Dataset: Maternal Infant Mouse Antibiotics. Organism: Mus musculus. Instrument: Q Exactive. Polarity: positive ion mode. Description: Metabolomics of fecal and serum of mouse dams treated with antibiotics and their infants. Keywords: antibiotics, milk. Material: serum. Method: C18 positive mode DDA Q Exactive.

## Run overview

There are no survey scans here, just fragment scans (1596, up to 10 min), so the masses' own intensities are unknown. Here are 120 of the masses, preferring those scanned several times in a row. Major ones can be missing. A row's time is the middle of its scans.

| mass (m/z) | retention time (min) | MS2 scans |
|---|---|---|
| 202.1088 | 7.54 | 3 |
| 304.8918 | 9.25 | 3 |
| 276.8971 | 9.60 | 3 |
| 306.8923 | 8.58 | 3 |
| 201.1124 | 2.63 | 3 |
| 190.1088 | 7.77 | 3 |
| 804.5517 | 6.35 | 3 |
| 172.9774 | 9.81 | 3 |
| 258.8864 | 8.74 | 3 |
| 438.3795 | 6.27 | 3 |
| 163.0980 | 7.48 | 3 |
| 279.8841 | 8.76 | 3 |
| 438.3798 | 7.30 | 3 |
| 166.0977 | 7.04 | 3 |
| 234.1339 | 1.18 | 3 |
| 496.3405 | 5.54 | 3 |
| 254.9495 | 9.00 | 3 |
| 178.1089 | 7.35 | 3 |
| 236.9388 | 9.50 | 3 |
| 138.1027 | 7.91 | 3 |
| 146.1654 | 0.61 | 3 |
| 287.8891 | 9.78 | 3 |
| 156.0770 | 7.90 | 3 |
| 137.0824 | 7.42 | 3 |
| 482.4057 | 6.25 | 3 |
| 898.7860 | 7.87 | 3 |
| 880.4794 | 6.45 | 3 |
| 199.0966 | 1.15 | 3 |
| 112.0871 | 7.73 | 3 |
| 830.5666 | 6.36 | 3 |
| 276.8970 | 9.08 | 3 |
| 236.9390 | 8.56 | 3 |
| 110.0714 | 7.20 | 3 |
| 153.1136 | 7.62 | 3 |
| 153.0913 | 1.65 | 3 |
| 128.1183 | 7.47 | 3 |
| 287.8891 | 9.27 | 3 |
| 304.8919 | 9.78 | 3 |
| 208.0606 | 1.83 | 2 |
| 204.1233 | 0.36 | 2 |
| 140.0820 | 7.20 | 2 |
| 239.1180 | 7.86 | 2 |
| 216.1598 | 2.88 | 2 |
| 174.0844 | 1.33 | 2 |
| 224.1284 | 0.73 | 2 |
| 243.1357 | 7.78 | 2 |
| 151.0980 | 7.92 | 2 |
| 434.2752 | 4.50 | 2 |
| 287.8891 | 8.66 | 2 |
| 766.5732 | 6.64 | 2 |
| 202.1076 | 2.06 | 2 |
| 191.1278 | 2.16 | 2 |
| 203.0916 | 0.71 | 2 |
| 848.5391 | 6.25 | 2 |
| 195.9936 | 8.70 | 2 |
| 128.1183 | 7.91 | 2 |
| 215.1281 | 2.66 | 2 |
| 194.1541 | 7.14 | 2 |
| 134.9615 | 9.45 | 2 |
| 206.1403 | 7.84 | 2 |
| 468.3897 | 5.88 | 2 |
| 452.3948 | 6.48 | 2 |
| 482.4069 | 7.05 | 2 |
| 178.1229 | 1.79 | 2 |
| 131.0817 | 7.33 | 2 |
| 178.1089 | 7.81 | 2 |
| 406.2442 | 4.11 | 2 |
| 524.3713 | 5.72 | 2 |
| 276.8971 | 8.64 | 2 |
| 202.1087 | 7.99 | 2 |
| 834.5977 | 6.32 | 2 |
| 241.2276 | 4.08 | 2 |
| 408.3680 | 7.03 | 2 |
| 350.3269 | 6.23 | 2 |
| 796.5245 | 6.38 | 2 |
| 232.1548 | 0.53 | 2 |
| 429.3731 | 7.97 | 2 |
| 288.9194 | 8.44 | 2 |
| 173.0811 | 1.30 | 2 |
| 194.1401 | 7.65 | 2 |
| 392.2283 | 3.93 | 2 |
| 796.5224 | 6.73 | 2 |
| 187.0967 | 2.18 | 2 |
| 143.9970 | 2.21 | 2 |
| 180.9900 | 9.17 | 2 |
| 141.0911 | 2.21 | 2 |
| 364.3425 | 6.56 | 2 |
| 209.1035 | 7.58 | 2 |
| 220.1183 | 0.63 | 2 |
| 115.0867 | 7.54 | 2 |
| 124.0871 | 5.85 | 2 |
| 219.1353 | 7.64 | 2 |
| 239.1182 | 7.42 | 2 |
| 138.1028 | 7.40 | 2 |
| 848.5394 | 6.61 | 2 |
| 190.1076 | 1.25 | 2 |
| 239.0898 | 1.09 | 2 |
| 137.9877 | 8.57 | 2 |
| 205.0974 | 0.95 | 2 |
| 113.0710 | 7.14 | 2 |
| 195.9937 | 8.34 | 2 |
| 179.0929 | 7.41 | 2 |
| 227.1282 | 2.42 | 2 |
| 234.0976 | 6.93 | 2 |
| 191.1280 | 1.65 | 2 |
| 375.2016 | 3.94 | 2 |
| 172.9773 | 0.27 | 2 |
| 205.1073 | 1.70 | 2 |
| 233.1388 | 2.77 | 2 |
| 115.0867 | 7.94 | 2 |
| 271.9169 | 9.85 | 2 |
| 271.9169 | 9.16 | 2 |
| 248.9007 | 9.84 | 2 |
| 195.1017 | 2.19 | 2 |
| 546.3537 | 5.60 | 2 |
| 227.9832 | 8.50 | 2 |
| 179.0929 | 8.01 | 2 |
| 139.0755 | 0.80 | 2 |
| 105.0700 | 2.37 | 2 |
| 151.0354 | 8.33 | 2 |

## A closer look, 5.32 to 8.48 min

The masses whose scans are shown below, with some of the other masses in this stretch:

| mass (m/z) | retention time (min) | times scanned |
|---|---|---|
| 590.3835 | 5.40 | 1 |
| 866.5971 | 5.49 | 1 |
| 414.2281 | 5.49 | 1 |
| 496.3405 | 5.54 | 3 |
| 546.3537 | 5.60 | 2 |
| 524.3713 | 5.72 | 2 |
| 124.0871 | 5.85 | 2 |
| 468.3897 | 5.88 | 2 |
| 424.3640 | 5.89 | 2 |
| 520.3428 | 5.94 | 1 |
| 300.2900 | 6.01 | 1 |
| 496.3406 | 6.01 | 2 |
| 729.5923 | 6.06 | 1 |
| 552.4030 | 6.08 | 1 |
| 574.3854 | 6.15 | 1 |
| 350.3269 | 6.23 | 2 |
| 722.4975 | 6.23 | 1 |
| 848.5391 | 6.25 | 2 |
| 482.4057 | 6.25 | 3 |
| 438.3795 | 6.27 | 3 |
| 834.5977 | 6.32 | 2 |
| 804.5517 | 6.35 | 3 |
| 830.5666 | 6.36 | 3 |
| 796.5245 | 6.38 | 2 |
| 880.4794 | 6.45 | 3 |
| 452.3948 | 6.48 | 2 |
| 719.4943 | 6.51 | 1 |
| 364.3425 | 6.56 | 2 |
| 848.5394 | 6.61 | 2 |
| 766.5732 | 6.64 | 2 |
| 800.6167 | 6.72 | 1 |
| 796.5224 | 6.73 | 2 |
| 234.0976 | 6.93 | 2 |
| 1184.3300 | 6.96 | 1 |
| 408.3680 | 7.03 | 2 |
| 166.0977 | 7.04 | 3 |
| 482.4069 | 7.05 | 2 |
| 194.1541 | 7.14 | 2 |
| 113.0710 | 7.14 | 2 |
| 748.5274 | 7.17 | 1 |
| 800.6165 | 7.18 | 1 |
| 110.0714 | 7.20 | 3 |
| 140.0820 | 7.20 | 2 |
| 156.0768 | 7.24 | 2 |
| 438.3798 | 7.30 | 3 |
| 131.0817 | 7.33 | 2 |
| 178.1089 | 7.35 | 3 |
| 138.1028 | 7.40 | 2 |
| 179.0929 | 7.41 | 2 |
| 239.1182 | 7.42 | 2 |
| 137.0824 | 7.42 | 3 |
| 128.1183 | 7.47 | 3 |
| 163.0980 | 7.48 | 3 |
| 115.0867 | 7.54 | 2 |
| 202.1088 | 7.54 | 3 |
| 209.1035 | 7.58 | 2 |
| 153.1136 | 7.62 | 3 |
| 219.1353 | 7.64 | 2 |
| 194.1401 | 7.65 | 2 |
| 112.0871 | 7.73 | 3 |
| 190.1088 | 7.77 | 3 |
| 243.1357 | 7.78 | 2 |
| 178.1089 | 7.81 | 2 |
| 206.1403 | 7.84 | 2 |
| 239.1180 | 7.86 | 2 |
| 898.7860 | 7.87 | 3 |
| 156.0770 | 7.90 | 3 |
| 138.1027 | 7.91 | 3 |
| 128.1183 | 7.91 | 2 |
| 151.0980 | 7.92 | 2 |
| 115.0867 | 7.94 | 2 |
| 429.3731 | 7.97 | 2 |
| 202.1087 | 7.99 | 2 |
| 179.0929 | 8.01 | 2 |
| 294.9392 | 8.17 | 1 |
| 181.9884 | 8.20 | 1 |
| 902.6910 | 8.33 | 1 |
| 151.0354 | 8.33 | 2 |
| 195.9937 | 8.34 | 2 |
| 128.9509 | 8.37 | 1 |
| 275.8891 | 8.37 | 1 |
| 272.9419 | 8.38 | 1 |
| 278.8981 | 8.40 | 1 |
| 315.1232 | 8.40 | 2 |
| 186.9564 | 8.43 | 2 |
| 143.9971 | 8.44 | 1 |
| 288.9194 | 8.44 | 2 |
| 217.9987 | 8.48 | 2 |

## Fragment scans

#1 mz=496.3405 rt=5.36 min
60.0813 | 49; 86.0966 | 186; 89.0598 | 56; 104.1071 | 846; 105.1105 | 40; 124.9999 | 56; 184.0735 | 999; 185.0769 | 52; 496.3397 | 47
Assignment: Lipid: LPC 16:0 (C24H50NO7P, [M+H]+).

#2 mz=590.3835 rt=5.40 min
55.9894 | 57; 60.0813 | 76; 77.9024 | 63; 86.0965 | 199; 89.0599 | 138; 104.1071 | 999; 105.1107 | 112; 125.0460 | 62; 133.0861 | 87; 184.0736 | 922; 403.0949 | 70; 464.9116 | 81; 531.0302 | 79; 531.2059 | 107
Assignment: Assigned ions: 184.0736 C5H15NO4P+, 104.1071 C5H14NO+, 86.0965 C5H12N+, 60.0813 C3H10N+. Likely formula C30H56NO8P ([M+H]+, ion C30H57NO8P+). Class: Glycerophospholipids.

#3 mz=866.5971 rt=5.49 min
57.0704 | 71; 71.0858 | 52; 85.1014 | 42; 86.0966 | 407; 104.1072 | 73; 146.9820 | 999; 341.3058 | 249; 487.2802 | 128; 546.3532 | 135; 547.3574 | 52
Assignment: Small ions: 104.1072 C5H14NO+, 86.0966 C5H12N+, 71.0858 C5H11+, 57.0704 C4H9+.

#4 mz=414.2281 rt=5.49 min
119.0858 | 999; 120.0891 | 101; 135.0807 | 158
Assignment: Likely formula C24H28O5 ([M+NH4]+, ion C24H32NO5+).

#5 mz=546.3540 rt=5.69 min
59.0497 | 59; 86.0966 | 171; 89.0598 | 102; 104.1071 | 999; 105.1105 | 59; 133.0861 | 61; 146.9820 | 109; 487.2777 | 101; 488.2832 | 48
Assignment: Diagnostic: 104.1071 choline. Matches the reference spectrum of LPC 18:0: C26H54NO7P, ion [M+Na]+. Branching and the place of the chain on the backbone are not determined. (lysophosphatidylcholine)

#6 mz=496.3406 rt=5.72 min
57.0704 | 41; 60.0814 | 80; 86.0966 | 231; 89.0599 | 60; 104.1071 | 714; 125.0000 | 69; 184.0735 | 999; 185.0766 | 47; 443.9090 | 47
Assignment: lysophosphatidylcholine; LPC 16:0; C24H50NO7P; [M+H]+. The spectrum gives chain length, not branching or attachment site.

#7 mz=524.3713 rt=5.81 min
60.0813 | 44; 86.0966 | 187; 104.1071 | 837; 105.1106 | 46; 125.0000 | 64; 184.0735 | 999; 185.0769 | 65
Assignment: [M+H]+ of LPC 18:0, C26H54NO7P (rule-based lipid annotation).

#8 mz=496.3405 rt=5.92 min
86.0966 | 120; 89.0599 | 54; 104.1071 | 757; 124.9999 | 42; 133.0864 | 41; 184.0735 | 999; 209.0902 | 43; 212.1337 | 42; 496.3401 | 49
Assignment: Lipid: LPC 16:0 (C24H50NO7P, [M+H]+).

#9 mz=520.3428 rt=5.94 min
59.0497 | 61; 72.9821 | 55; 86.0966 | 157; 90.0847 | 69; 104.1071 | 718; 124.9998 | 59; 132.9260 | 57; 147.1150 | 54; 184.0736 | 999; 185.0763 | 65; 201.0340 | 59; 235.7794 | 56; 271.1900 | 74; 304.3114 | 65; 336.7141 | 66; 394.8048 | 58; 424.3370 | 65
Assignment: Fragment formulas: 271.1900 C15H27O4+, 184.0736 C5H15NO4P+, 124.9998 C2H6O4P+, 104.1071 C5H14NO+, 86.0966 C5H12N+, 59.0497 C3H7O+. Likely formula C26H50NO7P ([M+H]+, ion C26H51NO7P+). Class: Glycerophospholipids.

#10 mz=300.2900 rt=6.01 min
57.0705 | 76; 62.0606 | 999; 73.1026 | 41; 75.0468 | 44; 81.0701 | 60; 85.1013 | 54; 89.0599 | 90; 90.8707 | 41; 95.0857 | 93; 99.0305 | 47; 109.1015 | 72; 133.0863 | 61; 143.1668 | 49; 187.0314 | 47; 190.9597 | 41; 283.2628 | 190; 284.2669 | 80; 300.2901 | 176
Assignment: Assigned ions: 283.2628 C18H35O2+, 95.0857 C7H11+, 62.0606 C2H8NO+, 57.0705 C4H9+. NAE 16:0, C18H37NO2, [M+H]+; N-acylethanolamine by its class-specific fragments.

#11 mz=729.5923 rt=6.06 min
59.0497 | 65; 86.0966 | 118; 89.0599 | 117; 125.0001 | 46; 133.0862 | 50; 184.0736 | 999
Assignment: [M+H]+ of SM 36:2;O2, C41H81N2O6P (rule-based lipid annotation).

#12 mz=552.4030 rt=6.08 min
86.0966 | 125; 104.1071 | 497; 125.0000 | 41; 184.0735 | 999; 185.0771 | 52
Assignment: lysophosphatidylcholine; LPC 20:0; C28H58NO7P; [M+H]+.

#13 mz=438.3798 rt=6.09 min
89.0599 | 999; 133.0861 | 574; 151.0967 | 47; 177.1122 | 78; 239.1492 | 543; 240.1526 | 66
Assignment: Assigned product ions: 239.1492 C10H23O6+, 151.0967 C6H15O4+. Likely formula C23H48O6 ([M+NH4]+, ion C23H52NO6+). Class: Organooxygen compounds.
Chance of each structure for C23H48O6 [M+NH4]+:
2-[2-[2-[2-(2-tridecoxyethoxy)ethoxy]ethoxy]ethoxy]ethanol, CCCCCCCCCCCCCOCCOCCOCCOCCOCCO (0.13)
CCCCCCCCCCCC(C)OCCOCCOCCOCCOCCO (in silico) (0.08)
CCCCCCCC(CCCCC)OCCOCCOCCOCCOCCO (0.03)
none of these (0.76)

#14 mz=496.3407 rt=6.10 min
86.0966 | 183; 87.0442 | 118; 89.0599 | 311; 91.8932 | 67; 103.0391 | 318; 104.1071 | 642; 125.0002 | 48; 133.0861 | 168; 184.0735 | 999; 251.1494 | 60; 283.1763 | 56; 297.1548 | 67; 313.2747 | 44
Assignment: Fragments are those of a lysophosphatidylcholine. Mass fits LPC 16:0, C24H50NO7P, as [M+H]+. The spectrum gives chain length, not branching or attachment site.

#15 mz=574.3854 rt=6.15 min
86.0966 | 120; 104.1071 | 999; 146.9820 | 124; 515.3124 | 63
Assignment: Appears at about the same time as scan 12, and the two masses fit one molecule, C28H58NO7P, as [M+H]+ there and [M+Na]+ here. That would make the ion C28H58NNaO7P+.

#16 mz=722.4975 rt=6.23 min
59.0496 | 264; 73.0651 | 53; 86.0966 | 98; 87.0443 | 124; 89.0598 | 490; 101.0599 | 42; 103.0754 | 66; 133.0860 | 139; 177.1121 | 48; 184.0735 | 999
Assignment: Lipid PC 29:1;O2 (C37H72NO10P, [M+H]+); chains and positions are not fixed.

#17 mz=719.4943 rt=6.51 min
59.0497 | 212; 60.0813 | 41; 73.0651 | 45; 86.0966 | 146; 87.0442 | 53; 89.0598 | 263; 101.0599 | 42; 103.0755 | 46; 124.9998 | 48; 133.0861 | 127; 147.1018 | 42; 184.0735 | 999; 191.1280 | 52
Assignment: Small ions: 133.0861 C6H13O3+, 89.0598 C4H9O2+, 87.0442 C4H7O2+, 86.0966 C5H12N+, 59.0497 C3H7O+.

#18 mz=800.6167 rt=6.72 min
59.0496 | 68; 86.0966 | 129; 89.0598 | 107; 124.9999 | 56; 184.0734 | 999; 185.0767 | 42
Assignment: Likely formula C45H86NO8P ([M+H]+, ion C45H87NO8P+). Class: Glycerophospholipids.

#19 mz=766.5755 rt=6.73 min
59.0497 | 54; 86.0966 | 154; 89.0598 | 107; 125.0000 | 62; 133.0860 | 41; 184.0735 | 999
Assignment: Ion formula C44H81NO7P+; adduct and structure open. Class: Glycerophospholipids.

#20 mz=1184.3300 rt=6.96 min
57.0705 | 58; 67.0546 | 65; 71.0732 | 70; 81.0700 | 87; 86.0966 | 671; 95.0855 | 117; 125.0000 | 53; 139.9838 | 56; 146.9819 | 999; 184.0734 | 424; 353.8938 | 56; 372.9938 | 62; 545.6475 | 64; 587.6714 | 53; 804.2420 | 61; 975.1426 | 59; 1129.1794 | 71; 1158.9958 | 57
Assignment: Small ions: 95.0855 C7H11+, 86.0966 C5H12N+, 81.0700 C6H9+, 67.0546 C5H7+, 57.0705 C4H9+.

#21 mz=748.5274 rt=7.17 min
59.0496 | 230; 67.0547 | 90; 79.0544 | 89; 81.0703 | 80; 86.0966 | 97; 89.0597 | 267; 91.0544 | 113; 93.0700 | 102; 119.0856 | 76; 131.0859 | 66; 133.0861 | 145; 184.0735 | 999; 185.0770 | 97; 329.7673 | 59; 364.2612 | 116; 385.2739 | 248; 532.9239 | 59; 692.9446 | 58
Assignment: Best ion formula, uncertain: C43H75NO7P+. Class: Glycerophospholipids.

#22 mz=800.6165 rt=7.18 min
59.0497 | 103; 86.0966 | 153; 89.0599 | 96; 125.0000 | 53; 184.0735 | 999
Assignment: Peaks explained: 184.0735 C5H15NO4P+, 125.0000 C2H6O4P+, 86.0966 C5H12N+, 59.0497 C3H7O+. Ion formula C45H87NO8P+; adduct and structure open. Class: Glycerophospholipids.

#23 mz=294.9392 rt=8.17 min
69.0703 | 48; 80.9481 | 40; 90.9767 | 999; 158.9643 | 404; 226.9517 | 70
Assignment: Likely salt cluster ion.

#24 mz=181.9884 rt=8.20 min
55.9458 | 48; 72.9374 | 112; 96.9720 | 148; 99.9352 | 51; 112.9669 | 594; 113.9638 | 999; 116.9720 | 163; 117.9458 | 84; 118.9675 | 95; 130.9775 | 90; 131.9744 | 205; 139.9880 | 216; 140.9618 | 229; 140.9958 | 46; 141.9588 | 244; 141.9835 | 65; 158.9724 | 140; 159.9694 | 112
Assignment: Likely inorganic or metal-containing ion.

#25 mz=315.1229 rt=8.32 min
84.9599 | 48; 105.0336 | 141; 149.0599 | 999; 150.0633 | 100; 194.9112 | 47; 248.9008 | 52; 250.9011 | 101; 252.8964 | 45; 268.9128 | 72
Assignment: Likely Diethylene glycol dibenzoate, O=C(OCCOCCOC(=O)c1ccccc1)c1ccccc1 (C18H18O5, [M+H]+). Class: Benzene and substituted derivatives.
Chance of each structure for C18H18O5 [M+H]+:
Diethylene glycol dibenzoate, O=C(OCCOCCOC(=O)c1ccccc1)c1ccccc1 (0.84)
none of these (0.16)

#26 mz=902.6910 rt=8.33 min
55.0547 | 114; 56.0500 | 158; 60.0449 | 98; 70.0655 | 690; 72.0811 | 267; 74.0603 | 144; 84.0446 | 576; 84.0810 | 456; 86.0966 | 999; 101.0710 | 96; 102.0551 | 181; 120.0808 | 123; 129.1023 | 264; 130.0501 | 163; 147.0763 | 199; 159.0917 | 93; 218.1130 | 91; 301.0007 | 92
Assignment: Small ions: 86.0966 C5H12N+, 84.0810 C5H10N+, 84.0446 C4H6NO+, 72.0811 C4H10N+, 70.0655 C4H8N+.

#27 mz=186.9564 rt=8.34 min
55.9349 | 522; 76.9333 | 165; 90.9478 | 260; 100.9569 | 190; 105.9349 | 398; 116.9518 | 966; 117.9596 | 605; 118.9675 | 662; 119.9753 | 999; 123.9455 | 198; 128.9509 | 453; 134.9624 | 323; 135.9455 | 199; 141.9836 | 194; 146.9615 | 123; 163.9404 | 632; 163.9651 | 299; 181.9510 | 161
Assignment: Likely inorganic or metal-containing ion.

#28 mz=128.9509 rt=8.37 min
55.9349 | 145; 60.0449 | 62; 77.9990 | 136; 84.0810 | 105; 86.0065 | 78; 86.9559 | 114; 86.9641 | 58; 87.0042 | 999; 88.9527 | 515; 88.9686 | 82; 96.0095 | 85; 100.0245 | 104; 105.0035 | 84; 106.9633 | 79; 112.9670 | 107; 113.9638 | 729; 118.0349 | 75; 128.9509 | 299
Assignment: Unassigned.

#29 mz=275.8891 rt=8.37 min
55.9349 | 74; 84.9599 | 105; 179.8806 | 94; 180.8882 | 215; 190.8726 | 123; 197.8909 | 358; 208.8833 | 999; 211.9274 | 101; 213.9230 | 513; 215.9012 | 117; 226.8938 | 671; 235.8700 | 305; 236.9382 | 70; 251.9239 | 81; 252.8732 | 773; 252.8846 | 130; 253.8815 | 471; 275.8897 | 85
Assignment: Likely inorganic or metal-containing ion.

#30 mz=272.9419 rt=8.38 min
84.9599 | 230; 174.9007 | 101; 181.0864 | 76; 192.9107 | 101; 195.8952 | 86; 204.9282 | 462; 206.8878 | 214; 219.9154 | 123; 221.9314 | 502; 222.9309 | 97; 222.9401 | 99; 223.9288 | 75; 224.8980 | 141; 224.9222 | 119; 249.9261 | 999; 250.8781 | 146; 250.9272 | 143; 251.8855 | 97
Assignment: Likely inorganic or metal-containing ion.

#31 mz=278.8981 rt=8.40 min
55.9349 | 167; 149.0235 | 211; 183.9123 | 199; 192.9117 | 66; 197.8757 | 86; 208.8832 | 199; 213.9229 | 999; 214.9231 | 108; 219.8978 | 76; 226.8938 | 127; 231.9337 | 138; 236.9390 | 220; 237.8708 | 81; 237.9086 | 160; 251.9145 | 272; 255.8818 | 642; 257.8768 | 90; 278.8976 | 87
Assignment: Likely inorganic or metal-containing ion.

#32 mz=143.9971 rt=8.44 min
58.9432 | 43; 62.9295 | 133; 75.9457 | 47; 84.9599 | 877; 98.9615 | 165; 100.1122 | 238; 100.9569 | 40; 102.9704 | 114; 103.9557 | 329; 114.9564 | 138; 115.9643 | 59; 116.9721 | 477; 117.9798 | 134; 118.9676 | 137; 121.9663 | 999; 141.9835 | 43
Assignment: Likely inorganic or metal-containing ion.

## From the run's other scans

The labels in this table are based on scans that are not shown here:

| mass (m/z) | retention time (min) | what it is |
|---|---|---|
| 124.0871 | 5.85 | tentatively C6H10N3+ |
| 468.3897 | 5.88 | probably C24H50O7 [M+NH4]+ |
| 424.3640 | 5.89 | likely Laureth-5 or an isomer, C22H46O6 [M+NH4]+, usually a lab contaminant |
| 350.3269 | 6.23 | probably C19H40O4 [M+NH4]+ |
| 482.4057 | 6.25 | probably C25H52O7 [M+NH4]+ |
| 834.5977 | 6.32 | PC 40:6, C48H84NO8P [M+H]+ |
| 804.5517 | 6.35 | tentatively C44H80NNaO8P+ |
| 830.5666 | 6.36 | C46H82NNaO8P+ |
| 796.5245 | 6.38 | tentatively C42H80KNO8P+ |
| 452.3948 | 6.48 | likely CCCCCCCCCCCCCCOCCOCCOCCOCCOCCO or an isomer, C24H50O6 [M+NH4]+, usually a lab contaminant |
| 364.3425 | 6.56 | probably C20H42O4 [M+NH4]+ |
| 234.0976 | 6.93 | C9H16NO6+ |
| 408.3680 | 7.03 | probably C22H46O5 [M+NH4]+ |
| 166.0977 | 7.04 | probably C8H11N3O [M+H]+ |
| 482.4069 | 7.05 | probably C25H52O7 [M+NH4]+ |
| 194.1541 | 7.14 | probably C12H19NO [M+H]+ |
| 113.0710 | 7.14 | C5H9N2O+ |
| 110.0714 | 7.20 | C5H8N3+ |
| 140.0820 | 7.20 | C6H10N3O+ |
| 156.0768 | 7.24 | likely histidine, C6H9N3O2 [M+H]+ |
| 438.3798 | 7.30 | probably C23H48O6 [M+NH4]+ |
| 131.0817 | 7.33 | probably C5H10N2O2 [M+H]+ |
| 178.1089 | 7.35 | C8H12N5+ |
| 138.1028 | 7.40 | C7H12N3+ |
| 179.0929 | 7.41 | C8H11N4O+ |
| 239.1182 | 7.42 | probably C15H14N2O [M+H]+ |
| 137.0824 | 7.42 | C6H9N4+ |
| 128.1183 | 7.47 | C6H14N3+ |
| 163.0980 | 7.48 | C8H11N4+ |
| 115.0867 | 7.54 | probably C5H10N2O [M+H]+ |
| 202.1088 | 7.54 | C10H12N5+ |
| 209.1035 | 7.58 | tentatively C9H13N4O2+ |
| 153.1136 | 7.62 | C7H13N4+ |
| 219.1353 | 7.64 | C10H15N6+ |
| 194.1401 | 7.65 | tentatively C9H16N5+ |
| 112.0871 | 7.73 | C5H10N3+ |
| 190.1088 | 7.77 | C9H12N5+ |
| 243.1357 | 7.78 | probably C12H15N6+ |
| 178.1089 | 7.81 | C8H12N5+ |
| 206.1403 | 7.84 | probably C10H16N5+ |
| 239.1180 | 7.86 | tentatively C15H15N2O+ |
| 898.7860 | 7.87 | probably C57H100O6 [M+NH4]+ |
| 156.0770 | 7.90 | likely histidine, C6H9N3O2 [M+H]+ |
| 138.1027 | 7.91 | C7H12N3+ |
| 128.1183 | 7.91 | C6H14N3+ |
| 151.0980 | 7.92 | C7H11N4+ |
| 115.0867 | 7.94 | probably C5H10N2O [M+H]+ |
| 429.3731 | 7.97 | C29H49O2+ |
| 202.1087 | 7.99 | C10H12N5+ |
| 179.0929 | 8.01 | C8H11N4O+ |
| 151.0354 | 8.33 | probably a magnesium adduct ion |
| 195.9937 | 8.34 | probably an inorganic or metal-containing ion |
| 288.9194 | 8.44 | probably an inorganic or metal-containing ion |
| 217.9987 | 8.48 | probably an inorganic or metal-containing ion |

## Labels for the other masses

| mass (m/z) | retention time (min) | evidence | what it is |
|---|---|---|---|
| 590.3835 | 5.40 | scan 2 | probably C30H56NO8P [M+H]+ |
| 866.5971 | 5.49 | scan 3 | unlabelled |
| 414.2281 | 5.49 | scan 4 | probably C24H28O5 [M+NH4]+ |
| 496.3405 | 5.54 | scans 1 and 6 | LPC 16:0, C24H50NO7P [M+H]+ |
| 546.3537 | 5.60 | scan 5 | putatively LPC 18:0, C26H54NO7P [M+Na]+ |
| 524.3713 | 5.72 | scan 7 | LPC 18:0, C26H54NO7P [M+H]+ |
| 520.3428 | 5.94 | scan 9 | probably C26H50NO7P [M+H]+ |
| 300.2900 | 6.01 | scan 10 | NAE 16:0, C18H37NO2 [M+H]+ |
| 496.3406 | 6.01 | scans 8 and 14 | LPC 16:0, C24H50NO7P [M+H]+ |
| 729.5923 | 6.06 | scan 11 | SM 36:2;O2, C41H81N2O6P [M+H]+ |
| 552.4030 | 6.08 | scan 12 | LPC 20:0, C28H58NO7P [M+H]+ |
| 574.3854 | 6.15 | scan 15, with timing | probably [M+Na]+ of the molecule that gives 552.4030 (LPC 20:0) |
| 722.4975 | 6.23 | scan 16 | PC 29:1;O2, C37H72NO10P [M+H]+ |
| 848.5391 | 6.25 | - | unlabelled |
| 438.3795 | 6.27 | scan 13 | probably C23H48O6 [M+NH4]+ |
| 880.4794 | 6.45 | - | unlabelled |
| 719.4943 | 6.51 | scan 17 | unlabelled |
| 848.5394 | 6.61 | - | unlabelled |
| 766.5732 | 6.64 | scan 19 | C44H81NO7P+ |
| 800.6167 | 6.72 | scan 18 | probably C45H86NO8P [M+H]+ |
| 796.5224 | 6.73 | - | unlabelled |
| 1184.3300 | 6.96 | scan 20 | unlabelled |
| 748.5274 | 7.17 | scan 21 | tentatively C43H75NO7P+ |
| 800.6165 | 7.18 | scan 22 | C45H87NO8P+ |
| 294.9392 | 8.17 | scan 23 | probably a salt cluster ion |
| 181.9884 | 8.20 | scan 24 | probably an inorganic or metal-containing ion |
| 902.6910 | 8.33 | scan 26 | unlabelled |
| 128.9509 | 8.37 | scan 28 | unlabelled |
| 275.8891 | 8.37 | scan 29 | probably an inorganic or metal-containing ion |
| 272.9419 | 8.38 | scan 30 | probably an inorganic or metal-containing ion |
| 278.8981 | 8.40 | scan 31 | probably an inorganic or metal-containing ion |
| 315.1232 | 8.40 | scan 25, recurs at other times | likely Diethylene glycol dibenzoate, C18H18O5 [M+H]+, usually a lab contaminant (perhaps background, or a peak's tail) |
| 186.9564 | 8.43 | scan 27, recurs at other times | probably an inorganic or metal-containing ion (perhaps background, or a peak's tail) |
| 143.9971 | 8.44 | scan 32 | probably an inorganic or metal-containing ion |

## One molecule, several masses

- At 6.08 min, 2 masses probably come from one molecule, LPC 20:0 (C28H58NO7P): 552.4030 [M+H]+ and 574.3854 [M+Na]+.